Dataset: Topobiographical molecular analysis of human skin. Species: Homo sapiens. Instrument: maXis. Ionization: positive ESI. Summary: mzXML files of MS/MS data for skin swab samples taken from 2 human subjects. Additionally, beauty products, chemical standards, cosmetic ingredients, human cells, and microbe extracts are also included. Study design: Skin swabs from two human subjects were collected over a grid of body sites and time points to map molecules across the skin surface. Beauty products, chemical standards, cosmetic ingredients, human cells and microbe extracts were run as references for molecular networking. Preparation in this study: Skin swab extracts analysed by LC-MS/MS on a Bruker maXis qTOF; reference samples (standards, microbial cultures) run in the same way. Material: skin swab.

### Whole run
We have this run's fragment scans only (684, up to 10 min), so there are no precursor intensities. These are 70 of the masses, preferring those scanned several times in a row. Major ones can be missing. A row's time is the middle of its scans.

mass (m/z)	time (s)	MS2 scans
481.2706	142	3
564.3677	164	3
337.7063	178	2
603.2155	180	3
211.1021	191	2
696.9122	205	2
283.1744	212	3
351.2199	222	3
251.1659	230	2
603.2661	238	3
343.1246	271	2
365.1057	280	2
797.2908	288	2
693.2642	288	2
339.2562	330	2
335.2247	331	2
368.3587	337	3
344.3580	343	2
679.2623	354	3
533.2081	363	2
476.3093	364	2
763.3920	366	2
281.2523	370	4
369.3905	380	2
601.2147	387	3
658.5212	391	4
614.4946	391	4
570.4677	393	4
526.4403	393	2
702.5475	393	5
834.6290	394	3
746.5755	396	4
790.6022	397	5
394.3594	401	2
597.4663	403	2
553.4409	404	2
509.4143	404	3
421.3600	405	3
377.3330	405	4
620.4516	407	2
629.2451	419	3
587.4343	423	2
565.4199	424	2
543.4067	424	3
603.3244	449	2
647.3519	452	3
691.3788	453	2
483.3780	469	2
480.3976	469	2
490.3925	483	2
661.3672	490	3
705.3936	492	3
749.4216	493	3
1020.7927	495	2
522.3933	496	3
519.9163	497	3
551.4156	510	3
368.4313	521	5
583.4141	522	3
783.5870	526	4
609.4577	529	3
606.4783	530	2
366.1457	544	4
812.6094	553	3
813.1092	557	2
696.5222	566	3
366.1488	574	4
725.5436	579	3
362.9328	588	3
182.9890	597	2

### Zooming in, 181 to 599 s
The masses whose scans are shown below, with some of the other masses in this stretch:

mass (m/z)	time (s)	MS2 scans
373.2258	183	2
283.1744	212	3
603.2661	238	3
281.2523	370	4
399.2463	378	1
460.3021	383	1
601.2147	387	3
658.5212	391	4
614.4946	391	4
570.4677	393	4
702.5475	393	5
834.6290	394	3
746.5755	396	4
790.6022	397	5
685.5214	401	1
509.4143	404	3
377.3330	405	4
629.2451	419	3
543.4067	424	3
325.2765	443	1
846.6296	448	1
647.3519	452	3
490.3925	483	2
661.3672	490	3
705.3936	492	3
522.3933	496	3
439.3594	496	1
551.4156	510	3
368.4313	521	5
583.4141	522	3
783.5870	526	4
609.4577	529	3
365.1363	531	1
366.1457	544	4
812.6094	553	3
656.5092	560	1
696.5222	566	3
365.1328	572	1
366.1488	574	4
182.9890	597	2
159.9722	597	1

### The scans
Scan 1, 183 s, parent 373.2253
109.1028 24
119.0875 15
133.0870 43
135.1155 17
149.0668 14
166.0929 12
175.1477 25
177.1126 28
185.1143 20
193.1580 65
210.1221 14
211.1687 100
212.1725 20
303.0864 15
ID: Ion C19H33O7+, likely [M+H]+ of C19H32O7; structure open. Confidence 0.91.
Fragment ions:
133.0870 = C6H13O3+
135.1155 = C10H15+
175.1477 = C13H19+
177.1126 = C8H17O4+
185.1143 = C10H17O3+
193.1580 = C13H21O+
211.1687 = C13H23O2+

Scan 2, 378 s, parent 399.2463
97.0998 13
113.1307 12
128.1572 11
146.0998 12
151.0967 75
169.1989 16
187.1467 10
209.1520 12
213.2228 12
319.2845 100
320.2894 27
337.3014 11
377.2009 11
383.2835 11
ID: Best ion formula, uncertain: C18H40O7P+. This scan alone may not settle the call. Confidence 0.60.
Fragment ions:
97.0998 = C7H13+
113.1307 = C8H17+
151.0967 = C6H15O4+
187.1467 = C14H19+
209.1520 = C13H21O2+
319.2845 = C18H39O4+

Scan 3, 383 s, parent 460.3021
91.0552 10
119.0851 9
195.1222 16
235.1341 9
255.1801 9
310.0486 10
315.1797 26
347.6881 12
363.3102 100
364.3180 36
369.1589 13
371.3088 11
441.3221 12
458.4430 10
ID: Best ion formula, uncertain: C20H47NO8P+. Another ion of the same compound would help confirm this. Confidence 0.55.
Fragment ions:
91.0552 = C7H7+
119.0851 = C9H11+
195.1222 = C8H19O5+
363.3102 = C20H43O5+

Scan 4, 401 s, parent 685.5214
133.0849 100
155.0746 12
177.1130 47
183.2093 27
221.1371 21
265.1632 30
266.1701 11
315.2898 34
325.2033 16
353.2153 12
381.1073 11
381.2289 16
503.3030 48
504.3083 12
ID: Best ion formula, uncertain: C34H73N2O11+. Another ion of the same compound would help confirm this. Confidence 0.53.
Fragment ions:
133.0849 = C6H13O3+
177.1130 = C8H17O4+
183.2093 = C13H27+
221.1371 = C10H21O5+
265.1632 = C12H25O6+
315.2898 = C19H39O3+
353.2153 = C16H33O8+

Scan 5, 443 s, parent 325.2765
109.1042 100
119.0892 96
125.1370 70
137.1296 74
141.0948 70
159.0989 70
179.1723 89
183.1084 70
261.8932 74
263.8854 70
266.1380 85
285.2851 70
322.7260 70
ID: Best ion formula, uncertain: C20H37O3+. This scan alone may not settle the call.

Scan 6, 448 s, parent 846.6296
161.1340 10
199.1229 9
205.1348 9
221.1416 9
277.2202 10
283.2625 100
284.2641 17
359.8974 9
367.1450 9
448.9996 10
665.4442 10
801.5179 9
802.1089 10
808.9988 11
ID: Best ion formula, uncertain: C46H89NO10P+. This scan alone may not settle the call. Confidence 0.73.
Fragment ions:
283.2625 = C18H35O2+

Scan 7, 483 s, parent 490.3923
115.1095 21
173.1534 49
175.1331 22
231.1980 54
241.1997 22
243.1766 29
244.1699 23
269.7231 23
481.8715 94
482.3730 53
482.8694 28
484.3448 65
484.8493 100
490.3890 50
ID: Best ion formula, uncertain: C30H52NO4+. This scan alone may not settle the call. Much of the strong signal is not assigned to this ion.

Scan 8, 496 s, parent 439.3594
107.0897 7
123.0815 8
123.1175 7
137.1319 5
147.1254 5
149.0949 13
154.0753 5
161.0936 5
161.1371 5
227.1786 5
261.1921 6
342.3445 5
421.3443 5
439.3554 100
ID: Best ion formula, uncertain: C30H47O2+.

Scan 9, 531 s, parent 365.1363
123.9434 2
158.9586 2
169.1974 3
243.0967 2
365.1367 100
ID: Best ion formula, uncertain: C20H22NaO5+.

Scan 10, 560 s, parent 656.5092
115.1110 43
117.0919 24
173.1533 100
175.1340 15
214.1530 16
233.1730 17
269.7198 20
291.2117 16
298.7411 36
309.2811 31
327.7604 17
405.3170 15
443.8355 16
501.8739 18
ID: Best ion formula, uncertain: C37H70NO8+. The call may need more than this one scan. Confidence 0.61.
Fragment ions:
115.1110 = C7H15O+
117.0919 = C6H13O2+
173.1533 = C10H21O2+
233.1730 = C12H25O4+
405.3170 = C22H45O6+

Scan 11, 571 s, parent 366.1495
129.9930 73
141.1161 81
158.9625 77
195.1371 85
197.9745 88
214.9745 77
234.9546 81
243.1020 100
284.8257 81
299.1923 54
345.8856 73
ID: Best ion formula, uncertain: C16H25NNaO7+. Another ion of the same compound would help confirm this.

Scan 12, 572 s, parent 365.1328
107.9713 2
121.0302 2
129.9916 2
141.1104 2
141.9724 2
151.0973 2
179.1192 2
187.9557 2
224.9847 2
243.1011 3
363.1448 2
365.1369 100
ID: Best ion formula, uncertain: C20H22NaO5+. This scan alone may not settle the call.

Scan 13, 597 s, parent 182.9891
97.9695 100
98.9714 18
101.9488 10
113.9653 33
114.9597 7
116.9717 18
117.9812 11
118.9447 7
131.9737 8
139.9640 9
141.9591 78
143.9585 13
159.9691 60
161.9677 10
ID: Likely inorganic or metal-containing ion. Confidence 0.80.

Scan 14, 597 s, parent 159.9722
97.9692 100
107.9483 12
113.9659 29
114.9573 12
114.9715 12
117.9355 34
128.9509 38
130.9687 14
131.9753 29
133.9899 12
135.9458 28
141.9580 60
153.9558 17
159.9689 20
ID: Likely inorganic or metal-containing ion. Confidence 0.80.

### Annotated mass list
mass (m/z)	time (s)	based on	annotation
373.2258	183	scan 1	probably C19H32O7 [M+H]+
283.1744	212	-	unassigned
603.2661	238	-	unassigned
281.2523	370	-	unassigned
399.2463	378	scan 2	tentatively C18H40O7P+
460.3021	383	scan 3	tentatively C20H47NO8P+
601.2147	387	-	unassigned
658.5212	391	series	likely an ethoxylated polymer, in a series 44.026 Da apart in neutral mass
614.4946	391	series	likely an ethoxylated polymer, in a series 44.026 Da apart in neutral mass
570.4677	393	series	likely an ethoxylated polymer, in a series 44.026 Da apart in neutral mass
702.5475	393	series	likely an ethoxylated polymer, in a series 44.026 Da apart in neutral mass
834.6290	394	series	likely an ethoxylated polymer, in a series 44.026 Da apart in neutral mass
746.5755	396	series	likely an ethoxylated polymer, in a series 44.026 Da apart in neutral mass
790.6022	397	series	likely an ethoxylated polymer, in a series 44.026 Da apart in neutral mass
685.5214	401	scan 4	tentatively C34H73N2O11+
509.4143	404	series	likely an ethoxylated polymer, in a series 44.026 Da apart in neutral mass
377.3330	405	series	likely an ethoxylated polymer, in a series 44.026 Da apart in neutral mass
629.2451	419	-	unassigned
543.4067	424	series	likely an ethoxylated polymer, in a series 44.026 Da apart in neutral mass
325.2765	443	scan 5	tentatively C20H37O3+
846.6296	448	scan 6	tentatively C46H89NO10P+
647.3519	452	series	likely an ethoxylated polymer, in a series 44.026 Da apart in neutral mass
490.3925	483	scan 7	tentatively C30H52NO4+ (the spectrum may be mixed)
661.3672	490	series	likely an ethoxylated polymer, in a series 44.026 Da apart in neutral mass
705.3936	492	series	likely an ethoxylated polymer, in a series 44.026 Da apart in neutral mass
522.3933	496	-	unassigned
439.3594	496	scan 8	tentatively C30H47O2+
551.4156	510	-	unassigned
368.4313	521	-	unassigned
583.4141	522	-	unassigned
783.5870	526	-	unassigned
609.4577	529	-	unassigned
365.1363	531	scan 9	tentatively C20H22NaO5+
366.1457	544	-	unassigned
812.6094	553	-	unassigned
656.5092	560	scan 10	tentatively C37H70NO8+
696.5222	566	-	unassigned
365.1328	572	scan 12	tentatively C20H22NaO5+
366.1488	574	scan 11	tentatively C16H25NNaO7+
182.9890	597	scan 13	probably an inorganic or metal-containing ion
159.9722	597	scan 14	probably an inorganic or metal-containing ion